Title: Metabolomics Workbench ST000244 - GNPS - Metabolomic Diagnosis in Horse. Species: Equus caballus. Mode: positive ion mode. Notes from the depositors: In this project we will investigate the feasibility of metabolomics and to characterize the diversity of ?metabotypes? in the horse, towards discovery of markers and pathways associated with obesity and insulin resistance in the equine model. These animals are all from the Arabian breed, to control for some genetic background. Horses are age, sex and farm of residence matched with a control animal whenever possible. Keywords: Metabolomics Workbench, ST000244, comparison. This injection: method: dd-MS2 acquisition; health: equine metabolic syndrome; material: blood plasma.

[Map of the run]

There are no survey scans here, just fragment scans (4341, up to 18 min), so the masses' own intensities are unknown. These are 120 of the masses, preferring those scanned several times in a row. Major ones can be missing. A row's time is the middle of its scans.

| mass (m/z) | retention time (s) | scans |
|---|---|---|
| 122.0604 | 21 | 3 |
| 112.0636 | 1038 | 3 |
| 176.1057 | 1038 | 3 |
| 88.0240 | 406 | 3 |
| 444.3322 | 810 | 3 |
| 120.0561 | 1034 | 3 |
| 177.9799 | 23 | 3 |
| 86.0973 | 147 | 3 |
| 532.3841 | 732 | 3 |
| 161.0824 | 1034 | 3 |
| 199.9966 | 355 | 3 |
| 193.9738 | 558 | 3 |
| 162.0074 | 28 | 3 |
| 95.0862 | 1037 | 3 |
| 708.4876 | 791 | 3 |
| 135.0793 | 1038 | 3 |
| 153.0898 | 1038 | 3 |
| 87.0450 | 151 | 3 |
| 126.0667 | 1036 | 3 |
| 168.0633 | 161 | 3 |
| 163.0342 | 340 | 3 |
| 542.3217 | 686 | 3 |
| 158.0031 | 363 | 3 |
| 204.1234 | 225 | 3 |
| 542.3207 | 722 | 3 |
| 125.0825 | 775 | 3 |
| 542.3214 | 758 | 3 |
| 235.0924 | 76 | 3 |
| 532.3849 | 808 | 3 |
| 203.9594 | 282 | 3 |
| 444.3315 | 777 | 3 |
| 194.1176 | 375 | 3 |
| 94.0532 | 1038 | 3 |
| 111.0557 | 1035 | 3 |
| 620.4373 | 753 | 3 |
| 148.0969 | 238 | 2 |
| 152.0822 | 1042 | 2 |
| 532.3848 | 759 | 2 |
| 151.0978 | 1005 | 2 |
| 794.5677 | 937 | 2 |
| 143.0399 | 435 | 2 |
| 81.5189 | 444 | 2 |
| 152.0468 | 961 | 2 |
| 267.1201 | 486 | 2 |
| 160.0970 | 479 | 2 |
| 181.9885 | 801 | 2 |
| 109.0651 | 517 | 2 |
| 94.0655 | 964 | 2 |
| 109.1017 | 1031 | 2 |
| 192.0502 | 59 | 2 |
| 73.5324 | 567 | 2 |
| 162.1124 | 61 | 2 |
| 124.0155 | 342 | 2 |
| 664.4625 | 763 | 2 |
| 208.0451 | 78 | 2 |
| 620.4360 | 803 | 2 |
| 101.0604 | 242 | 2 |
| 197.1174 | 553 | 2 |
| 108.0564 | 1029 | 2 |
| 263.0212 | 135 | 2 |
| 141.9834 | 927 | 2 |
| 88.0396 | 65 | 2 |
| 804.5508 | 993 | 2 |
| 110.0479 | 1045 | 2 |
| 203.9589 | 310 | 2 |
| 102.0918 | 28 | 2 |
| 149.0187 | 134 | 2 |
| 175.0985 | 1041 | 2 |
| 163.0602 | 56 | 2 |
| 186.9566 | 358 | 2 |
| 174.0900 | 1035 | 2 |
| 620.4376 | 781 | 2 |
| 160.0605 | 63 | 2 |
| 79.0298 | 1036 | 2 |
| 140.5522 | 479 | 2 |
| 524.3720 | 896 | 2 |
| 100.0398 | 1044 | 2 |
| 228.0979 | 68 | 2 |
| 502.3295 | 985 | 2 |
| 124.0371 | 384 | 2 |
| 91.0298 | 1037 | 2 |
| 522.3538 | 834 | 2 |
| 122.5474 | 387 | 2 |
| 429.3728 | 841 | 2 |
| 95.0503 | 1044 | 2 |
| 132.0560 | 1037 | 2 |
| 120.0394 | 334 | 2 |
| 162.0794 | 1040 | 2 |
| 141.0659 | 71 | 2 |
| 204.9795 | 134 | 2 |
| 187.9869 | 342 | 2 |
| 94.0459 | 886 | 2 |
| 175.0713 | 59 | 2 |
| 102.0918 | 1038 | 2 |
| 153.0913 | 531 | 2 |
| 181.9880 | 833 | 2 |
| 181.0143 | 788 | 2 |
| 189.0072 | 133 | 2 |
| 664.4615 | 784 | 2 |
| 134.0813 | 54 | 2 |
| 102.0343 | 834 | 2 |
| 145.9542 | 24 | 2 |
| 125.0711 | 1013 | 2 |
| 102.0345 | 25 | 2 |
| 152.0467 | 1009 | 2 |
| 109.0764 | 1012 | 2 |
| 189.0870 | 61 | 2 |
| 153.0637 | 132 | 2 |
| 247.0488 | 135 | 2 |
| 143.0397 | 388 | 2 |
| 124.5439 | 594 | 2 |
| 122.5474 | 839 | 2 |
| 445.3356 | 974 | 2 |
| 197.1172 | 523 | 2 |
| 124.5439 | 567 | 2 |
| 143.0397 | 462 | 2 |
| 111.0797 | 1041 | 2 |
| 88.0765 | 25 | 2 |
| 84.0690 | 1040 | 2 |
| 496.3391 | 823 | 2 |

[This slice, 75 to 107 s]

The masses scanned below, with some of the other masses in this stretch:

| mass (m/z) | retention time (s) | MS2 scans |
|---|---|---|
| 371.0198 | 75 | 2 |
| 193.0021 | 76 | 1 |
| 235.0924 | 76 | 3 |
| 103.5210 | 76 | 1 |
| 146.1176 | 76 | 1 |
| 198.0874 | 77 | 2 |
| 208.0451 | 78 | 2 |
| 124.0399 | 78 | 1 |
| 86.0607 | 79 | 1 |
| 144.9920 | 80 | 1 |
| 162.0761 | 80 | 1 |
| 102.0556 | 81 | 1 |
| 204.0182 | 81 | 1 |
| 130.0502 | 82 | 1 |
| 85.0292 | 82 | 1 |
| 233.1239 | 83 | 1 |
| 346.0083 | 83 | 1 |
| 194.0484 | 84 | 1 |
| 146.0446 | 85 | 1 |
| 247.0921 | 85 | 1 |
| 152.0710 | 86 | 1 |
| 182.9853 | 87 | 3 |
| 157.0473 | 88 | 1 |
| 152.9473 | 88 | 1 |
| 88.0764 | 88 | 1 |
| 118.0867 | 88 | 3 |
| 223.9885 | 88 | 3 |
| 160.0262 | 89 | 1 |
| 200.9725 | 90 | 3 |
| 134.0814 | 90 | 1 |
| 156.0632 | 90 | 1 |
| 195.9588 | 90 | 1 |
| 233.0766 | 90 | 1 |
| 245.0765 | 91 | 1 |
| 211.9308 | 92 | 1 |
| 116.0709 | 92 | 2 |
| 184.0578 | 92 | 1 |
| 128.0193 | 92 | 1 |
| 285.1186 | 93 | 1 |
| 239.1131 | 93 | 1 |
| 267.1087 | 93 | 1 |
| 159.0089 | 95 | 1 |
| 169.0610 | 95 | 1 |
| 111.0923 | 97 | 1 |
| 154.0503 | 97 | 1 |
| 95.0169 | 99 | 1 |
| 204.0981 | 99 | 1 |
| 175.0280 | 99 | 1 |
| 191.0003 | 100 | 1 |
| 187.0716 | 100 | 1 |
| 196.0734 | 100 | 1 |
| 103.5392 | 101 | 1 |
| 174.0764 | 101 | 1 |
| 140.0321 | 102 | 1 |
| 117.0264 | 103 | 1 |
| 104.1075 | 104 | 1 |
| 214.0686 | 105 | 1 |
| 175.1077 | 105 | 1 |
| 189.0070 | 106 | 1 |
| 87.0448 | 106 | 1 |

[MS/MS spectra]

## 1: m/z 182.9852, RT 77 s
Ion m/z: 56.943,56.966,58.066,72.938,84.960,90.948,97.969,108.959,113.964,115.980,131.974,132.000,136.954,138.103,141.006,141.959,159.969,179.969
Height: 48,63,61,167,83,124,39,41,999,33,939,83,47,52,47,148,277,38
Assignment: Likely inorganic or metal-containing ion. (p = 0.80)

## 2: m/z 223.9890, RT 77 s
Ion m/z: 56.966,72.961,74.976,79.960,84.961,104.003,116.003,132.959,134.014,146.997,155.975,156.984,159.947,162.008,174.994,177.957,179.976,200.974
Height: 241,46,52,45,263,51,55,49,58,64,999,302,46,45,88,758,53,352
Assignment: Likely inorganic or metal-containing ion. (p = 0.80)

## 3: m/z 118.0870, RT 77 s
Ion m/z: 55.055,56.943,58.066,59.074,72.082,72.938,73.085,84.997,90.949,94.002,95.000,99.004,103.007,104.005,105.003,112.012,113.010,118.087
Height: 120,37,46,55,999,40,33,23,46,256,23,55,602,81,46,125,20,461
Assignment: Composition C5H12NO2+; not identified further. This scan alone may not settle the call. (p = 0.97).
Fragment ions:
m/z 118.087 C5H12NO2+ (precursor)
m/z 72.082 C4H10N+ loss of CH2O2
m/z 58.066 C3H8N+ loss of C2H4O2
m/z 55.055 C4H7+ loss of CH5NO2

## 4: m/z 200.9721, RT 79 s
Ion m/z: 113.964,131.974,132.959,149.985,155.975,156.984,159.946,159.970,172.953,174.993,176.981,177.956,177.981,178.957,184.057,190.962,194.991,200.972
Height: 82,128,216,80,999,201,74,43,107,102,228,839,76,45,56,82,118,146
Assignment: Likely inorganic or metal-containing ion. (p = 0.80)

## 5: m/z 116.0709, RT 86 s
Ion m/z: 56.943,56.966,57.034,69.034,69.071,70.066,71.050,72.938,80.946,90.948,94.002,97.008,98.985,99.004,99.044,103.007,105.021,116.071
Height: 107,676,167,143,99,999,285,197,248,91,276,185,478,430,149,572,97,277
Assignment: C5H10NO2+; most likely C5H9NO2 as [M+H]+. No structure assigned. Some main peaks are unassigned, so the spectrum may be mixed.

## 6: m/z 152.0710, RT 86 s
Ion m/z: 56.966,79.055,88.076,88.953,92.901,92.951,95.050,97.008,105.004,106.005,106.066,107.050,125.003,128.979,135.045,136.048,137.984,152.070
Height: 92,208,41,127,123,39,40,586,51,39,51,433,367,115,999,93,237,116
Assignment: Composition C8H10NO2+; not identified further. (p = 1.00).
Fragment ions:
m/z 152.070 C8H10NO2+ (precursor)
m/z 135.045 C8H7O2+ loss of NH3
m/z 107.050 C7H7O+ loss of CH3NO
m/z 106.066 C7H8N+ loss of CH2O2
m/z 95.050 C6H7O+ loss of C2H3NO
m/z 79.055 C6H7+ loss of C2H3NO2

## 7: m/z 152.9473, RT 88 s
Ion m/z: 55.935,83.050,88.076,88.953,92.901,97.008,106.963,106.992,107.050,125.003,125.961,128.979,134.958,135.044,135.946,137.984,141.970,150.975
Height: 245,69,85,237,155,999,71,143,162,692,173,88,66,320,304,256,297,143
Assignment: Likely inorganic or metal-containing ion. (p = 0.80)

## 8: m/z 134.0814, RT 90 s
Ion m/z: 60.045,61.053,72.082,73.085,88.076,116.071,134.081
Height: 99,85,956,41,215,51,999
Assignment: C5H12NO3+; most likely C5H11NO3 as [M+H]+. No structure assigned. (p = 0.87).
Fragment ions:
m/z 134.081 C5H12NO3+ (precursor)
m/z 116.071 C5H10NO2+ loss of H2O
m/z 88.076 C4H10NO+ loss of CH2O2
m/z 72.082 C4H10N+ loss of CH2O3
m/z 60.045 C2H6NO+ loss of C3H6O2

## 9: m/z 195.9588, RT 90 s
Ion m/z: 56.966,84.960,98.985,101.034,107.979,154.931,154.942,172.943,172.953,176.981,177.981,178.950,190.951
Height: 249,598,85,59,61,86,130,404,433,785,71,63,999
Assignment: Likely inorganic or metal-containing ion. (p = 0.80)

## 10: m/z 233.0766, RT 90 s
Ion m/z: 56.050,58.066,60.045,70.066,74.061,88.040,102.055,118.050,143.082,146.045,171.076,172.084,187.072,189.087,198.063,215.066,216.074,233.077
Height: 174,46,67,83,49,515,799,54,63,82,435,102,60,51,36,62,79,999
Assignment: Composition C8H13N2O6+; not identified further. (p = 0.99).
Fragment ions:
m/z 233.077 C8H13N2O6+ (precursor)
m/z 215.066 C8H11N2O5+ loss of H2O
m/z 189.087 C7H13N2O4+ loss of CO2
m/z 187.072 C7H11N2O4+ loss of CH2O2
m/z 171.076 C7H11N2O3+ loss of CH2O3
m/z 146.045 C5H8NO4+ loss of C3H5NO2
m/z 143.082 C6H11N2O2+ loss of C2H2O4
m/z 118.050 C4H8NO3+
m/z 102.055 C4H8NO2+
m/z 88.040 C3H6NO2+
m/z 74.061 C3H8NO+
m/z 70.066 C4H8N+
m/z 60.045 C2H6NO+
m/z 58.066 C3H8N+
m/z 56.050 C3H6N+

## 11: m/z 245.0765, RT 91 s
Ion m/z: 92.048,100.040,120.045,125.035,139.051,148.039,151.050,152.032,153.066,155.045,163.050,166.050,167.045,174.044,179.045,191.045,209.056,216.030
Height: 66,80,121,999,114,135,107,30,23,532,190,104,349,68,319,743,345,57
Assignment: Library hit: Pseudouridine; C9H12N2O6; [M+H]+; OC1C(c2cnc(O)nc2O)OC(CO)C1O.
Fragment ions:
m/z 209.056 C9H9N2O4+ loss of 2 H2O
m/z 191.045 C9H7N2O3+ loss of 3 H2O
m/z 179.045 C8H7N2O3+
m/z 167.045 C7H7N2O3+ loss of C2H6O3
m/z 166.050 C8H8NO3+ loss of CH5NO3
m/z 163.050 C8H7N2O2+
m/z 155.045 C6H7N2O3+ loss of C3H6O3
m/z 153.066 C7H9N2O2+ loss of C2H4O4
m/z 151.050 C7H7N2O2+ loss of C2H6O4
m/z 148.039 C8H6NO2+
m/z 139.051 C6H7N2O2+
m/z 125.035 C5H5N2O2+
m/z 120.045 C7H6NO+
m/z 100.040 C4H6NO2+

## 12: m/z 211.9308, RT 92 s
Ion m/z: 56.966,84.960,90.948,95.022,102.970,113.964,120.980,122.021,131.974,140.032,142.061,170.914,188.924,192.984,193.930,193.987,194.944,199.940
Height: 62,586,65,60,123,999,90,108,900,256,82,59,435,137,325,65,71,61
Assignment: Likely inorganic or metal-containing ion. (p = 0.80)

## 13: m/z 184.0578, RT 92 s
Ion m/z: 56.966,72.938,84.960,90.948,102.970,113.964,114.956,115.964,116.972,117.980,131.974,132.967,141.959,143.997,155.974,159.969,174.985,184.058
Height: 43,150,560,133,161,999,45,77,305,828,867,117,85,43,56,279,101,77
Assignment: Best ion formula, uncertain: C6H11NNaO4+. Another ion of the same compound would help confirm this. Some main peaks are unassigned, so the spectrum may be mixed.

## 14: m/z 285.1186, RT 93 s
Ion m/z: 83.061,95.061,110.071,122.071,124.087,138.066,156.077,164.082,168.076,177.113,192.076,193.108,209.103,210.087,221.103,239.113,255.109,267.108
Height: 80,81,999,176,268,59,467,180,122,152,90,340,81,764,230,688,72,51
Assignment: C11H17N4O5+; most likely C11H16N4O5 as [M+H]+. No structure assigned. (p = 0.99).
Fragment ions:
m/z 255.109 C10H15N4O4+ loss of CH2O
m/z 239.113 C10H15N4O3+ loss of CH2O2
m/z 221.103 C10H13N4O2+ loss of CH2O2 + H2O
m/z 210.087 C9H12N3O3+ loss of C2H5NO2
m/z 164.082 C8H10N3O+
m/z 156.077 C6H10N3O2+
m/z 138.066 C6H8N3O+
m/z 124.087 C6H10N3+
m/z 122.071 C6H8N3+
m/z 110.071 C5H8N3+
m/z 95.061 C5H7N2+
m/z 83.061 C4H7N2+
Candidates for C11H16N4O5 [M+H]+, with the chance of each:
15% O=C(O)CNCCC(=O)NC(Cc1cnc[nH]1)C(=O)O (in silico)
85% other

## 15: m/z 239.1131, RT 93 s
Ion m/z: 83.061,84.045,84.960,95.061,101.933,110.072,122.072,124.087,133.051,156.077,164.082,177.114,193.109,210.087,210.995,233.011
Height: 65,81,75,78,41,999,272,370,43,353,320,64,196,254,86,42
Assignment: [M+H]+ of C10H14N4O3; best candidate, uncertain: O=C(NC(Cc1cnc[nH]1)C(=O)O)C1CNC1. (p = 0.61).
Fragment ions:
m/z 210.087 C9H12N3O3+ loss of CH3N
m/z 193.109 C9H13N4O+ loss of CH2O2
m/z 177.114 C9H13N4+ loss of CH2O3
m/z 164.082 C8H10N3O+ loss of C2H5NO2
m/z 156.077 C6H10N3O2+ loss of C4H5NO
m/z 133.051 C6H5N4+
m/z 124.087 C6H10N3+
m/z 122.072 C6H8N3+
m/z 110.072 C5H8N3+
m/z 95.061 C5H7N2+
m/z 84.045 C4H6NO+
m/z 83.061 C4H7N2+
Candidates for C10H14N4O3 [M+H]+, with the chance of each:
61% O=C(NC(Cc1cnc[nH]1)C(=O)O)C1CNC1
39% other

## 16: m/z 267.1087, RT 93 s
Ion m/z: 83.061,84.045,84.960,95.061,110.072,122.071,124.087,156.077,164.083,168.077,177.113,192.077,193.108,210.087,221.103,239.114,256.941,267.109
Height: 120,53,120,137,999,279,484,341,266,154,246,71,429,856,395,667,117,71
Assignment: Elutes with scan 14, and the two masses fit one molecule, C11H16N4O5, as [M+H]+ there and [M+H-H2O]+ here. So this ion is probably C11H15N4O4+.
Fragment ions:
m/z 267.109 C11H15N4O4+ (precursor)
m/z 239.114 C10H15N4O3+ loss of CO
m/z 221.103 C10H13N4O2+ loss of CH2O2
m/z 210.087 C9H12N3O3+ loss of C2H3NO
m/z 193.108 C9H13N4O+ loss of C2H2O3
m/z 192.077 C9H10N3O2+ loss of C2H5NO2
m/z 177.113 C9H13N4+ loss of C2H2O4
m/z 168.077 C7H10N3O2+ loss of C4H5NO2
m/z 164.083 C8H10N3O+
m/z 156.077 C6H10N3O2+
m/z 124.087 C6H10N3+
m/z 122.071 C6H8N3+
m/z 110.072 C5H8N3+
m/z 95.061 C5H7N2+
m/z 84.045 C4H6NO+
m/z 83.061 C4H7N2+

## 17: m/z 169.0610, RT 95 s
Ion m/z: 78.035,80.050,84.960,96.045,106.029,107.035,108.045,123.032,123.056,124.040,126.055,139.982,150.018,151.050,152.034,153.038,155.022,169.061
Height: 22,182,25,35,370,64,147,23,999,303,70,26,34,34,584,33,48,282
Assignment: C7H9N2O3+; most likely C7H8N2O3 as [M+H]+. No structure assigned. (p = 0.96).
Fragment ions:
m/z 169.061 C7H9N2O3+ (precursor)
m/z 152.034 C7H6NO3+ loss of NH3
m/z 126.055 C6H8NO2+ loss of HNCO
m/z 124.040 C6H6NO2+ loss of CH3NO
m/z 123.056 C6H7N2O+ loss of CH2O2
m/z 108.045 C6H6NO+ loss of CH3NO2
m/z 106.029 C6H4NO+ loss of CH5NO2
m/z 80.050 C5H6N+ loss of C2H3NO3

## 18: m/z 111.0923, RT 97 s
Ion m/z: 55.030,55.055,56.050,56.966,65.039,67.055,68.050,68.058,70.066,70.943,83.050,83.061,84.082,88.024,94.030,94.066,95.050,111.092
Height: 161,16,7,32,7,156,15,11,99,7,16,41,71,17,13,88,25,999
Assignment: Composition C6H11N2+; not identified further. (p = 1.00).
Fragment ions:
m/z 111.092 C6H11N2+ (precursor)
m/z 94.066 C6H8N+ loss of NH3
m/z 84.082 C5H10N+ loss of HCN
m/z 83.061 C4H7N2+ loss of C2H4
m/z 70.066 C4H8N+ loss of C2H3N
m/z 68.050 C4H6N+ loss of C2H5N
m/z 67.055 C5H7+ loss of CH4N2
m/z 65.039 C5H5+ loss of CH6N2
m/z 56.050 C3H6N+ loss of C3H5N
m/z 55.055 C4H7+ loss of C2H4N2
m/z 55.030 C2H3N2+ loss of C4H8

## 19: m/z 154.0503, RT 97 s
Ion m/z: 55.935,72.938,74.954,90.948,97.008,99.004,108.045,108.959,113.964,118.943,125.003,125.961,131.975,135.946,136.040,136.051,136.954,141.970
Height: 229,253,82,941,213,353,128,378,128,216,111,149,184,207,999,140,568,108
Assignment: C7H8NO3+; most likely C7H7NO3 as [M+H]+. No structure assigned. Some main peaks are unassigned, so the spectrum may be mixed.

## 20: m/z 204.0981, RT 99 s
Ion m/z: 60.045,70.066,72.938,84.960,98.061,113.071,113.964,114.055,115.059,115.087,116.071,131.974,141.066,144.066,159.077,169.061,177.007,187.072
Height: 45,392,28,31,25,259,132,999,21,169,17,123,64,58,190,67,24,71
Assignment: [M+H]+ of C7H13N3O4; best candidate, uncertain: 5-(carbamoylamino)-2-formamidopentanoic acid, NC(=O)NCCCC(NC=O)C(=O)O. (p = 0.67).
Fragment ions:
m/z 187.072 C7H11N2O4+ loss of NH3
m/z 169.061 C7H9N2O3+ loss of H2O + NH3
m/z 159.077 C6H11N2O3+ loss of CH3NO
m/z 144.066 C6H10NO3+ loss of CH4N2O
m/z 141.066 C6H9N2O2+ loss of CH5NO2
m/z 115.087 C5H11N2O+ loss of C2H3NO3
m/z 114.055 C5H8NO2+ loss of C2H6N2O2
m/z 113.071 C5H9N2O+ loss of C2H5NO3
m/z 70.066 C4H8N+
m/z 60.045 C2H6NO+
Candidates for C7H13N3O4 [M+H]+, with the chance of each:
67% 5-(carbamoylamino)-2-formamidopentanoic acid, NC(=O)NCCCC(NC=O)C(=O)O
33% other

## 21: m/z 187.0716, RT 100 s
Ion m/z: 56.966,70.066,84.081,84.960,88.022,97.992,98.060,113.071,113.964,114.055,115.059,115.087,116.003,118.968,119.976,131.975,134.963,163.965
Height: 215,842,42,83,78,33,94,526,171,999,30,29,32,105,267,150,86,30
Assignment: Elutes with scan 20, and together they fit one molecule, C7H13N3O4, as [M+H]+ there and [M+H-NH3]+ here. So this ion is probably C7H11N2O4+.
Fragment ions:
m/z 114.055 C5H8NO2+ loss of C2H3NO2
m/z 113.071 C5H9N2O+ loss of C2H2O3
m/z 98.060 C5H8NO+ loss of C2H3NO3
m/z 84.081 C5H10N+
m/z 70.066 C4H8N+

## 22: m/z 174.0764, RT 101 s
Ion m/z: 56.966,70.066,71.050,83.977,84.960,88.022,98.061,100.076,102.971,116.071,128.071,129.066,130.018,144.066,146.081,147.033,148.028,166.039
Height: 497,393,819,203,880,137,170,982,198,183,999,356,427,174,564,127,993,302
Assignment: C7H12NO4+; most likely C7H11NO4 as [M+H]+. No structure assigned. (p = 0.81). Likely class: Carboxylic acids and derivatives.
Fragment ions:
m/z 146.081 C6H12NO3+ loss of CO
m/z 144.066 C6H10NO3+ loss of CH2O
m/z 128.071 C6H10NO2+ loss of CH2O2
m/z 116.071 C5H10NO2+ loss of C2H2O2
m/z 100.076 C5H10NO+ loss of C2H2O3
m/z 98.061 C5H8NO+ loss of C2H4O3
m/z 71.050 C4H7O+
m/z 70.066 C4H8N+

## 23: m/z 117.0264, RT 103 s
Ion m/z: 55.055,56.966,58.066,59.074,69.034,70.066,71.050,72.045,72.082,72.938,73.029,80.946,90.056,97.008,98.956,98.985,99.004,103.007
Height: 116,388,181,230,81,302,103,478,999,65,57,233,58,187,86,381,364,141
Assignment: Low-mass fragments fit 72.045 C3H6NO+, 71.050 C4H7O+, 69.034 C4H5O+, 55.055 C4H7+.

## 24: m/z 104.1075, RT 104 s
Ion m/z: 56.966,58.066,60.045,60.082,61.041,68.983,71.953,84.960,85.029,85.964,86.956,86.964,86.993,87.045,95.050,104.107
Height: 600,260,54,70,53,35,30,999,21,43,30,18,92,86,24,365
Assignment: Best ion formula, uncertain: C5H14NO+. Some main peaks are unassigned, so the spectrum may be mixed.

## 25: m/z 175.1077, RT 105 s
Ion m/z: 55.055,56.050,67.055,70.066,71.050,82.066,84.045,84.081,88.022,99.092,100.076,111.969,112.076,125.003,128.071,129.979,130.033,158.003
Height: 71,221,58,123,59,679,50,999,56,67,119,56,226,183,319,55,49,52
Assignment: Composition C7H15N2O3+; not identified further. (p = 0.99).
Fragment ions:
m/z 128.071 C6H10NO2+ loss of CH5NO
m/z 112.076 C6H10NO+ loss of CH5NO2
m/z 100.076 C5H10NO+ loss of C2H5NO2
m/z 99.092 C5H11N2+ loss of C2H4O3
m/z 84.081 C5H10N+ loss of C2H5NO3
m/z 84.045 C4H6NO+ loss of C3H9NO2
m/z 82.066 C5H8N+ loss of C2H7NO3
m/z 71.050 C4H7O+
m/z 70.066 C4H8N+
m/z 67.055 C5H7+
m/z 56.050 C3H6N+
m/z 55.055 C4H7+

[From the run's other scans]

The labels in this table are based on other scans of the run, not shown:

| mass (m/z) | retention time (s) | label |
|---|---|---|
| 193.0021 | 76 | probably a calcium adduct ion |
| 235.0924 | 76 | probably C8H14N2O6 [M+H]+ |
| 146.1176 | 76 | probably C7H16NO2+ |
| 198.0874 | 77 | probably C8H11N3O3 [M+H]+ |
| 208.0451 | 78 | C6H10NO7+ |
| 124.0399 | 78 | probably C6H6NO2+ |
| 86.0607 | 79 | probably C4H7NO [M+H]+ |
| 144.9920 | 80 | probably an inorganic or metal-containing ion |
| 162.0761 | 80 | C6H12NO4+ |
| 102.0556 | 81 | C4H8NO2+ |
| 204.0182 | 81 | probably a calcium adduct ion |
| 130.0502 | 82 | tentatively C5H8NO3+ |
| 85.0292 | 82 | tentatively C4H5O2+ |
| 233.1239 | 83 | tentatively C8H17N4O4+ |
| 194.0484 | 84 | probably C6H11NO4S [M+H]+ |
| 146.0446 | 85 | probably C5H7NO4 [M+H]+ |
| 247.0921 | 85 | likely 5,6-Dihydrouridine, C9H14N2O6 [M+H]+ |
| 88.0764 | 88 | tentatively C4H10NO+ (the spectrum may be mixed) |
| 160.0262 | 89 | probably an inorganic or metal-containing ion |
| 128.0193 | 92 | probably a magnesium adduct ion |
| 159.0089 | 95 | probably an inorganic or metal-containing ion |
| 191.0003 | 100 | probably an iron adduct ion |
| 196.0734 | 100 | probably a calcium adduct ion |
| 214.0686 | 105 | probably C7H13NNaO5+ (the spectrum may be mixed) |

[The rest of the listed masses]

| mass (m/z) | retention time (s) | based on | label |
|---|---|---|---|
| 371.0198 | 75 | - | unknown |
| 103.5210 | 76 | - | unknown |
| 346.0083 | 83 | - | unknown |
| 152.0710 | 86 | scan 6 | C8H10NO2+ |
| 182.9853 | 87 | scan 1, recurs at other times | probably an inorganic or metal-containing ion (perhaps background, or a peak's tail) |
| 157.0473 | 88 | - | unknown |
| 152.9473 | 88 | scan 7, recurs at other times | probably an inorganic or metal-containing ion (perhaps background, or a peak's tail) |
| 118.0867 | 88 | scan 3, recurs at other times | probably C5H12NO2+ (perhaps background, or a peak's tail) |
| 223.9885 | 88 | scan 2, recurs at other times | probably an inorganic or metal-containing ion (perhaps background, or a peak's tail) |
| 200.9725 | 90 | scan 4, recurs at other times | probably an inorganic or metal-containing ion (perhaps background, or a peak's tail) |
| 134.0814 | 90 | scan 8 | probably C5H11NO3 [M+H]+ |
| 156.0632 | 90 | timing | probably [M+Na]+ of the molecule that gives 134.0814 (C5H11NO3) |
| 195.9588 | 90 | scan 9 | probably an inorganic or metal-containing ion |
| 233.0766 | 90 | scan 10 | C8H13N2O6+ |
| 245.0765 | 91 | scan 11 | putatively Pseudouridine, C9H12N2O6 [M+H]+ |
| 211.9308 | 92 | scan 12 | probably an inorganic or metal-containing ion |
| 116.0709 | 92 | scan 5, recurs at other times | probably C5H9NO2 [M+H]+ (the spectrum may be mixed) (perhaps background, or a peak's tail) |
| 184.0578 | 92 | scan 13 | tentatively C6H11NNaO4+ (the spectrum may be mixed) |
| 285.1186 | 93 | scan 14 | probably C11H16N4O5 [M+H]+ |
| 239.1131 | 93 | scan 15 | tentatively O=C(NC(Cc1cnc[nH]1)C(=O)O)C1CNC1, C10H14N4O3 [M+H]+ |
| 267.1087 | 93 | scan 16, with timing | probably [M+H-H2O]+ of the molecule that gives 285.1186 (C11H16N4O5) |
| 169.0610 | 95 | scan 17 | probably C7H8N2O3 [M+H]+ |
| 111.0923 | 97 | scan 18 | C6H11N2+ |
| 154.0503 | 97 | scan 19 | probably C7H7NO3 [M+H]+ (the spectrum may be mixed) |
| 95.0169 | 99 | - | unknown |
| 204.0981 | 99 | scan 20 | tentatively 5-(carbamoylamino)-2-formamidopentanoic acid, C7H13N3O4 [M+H]+ |
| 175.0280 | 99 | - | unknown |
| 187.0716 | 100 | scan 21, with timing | probably [M+H-NH3]+ of the molecule that gives 204.0981 (tentatively 5-(carbamoylamino)-2-formamidopentanoic acid) |
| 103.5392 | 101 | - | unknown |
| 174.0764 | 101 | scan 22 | probably C7H11NO4 [M+H]+ |
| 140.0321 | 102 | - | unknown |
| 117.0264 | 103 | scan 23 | unknown |
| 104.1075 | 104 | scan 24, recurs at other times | tentatively C5H14NO+ (the spectrum may be mixed) (perhaps background, or a peak's tail) |
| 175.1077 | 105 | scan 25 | C7H15N2O3+ |
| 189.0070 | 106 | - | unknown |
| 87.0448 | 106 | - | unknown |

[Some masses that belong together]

- At 90 s, 2 masses probably come from one molecule, C5H11NO3: 134.0814 [M+H]+ and 156.0632 [M+Na]+.
- At 93 s, 2 masses probably come from one molecule, C11H16N4O5: 285.1186 [M+H]+ and 267.1087 [M+H-H2O]+.
- At 99 s, 2 masses probably come from one molecule, tentatively 5-(carbamoylamino)-2-formamidopentanoic acid (C7H13N3O4): 204.0981 [M+H]+ and 187.0716 [M+H-NH3]+.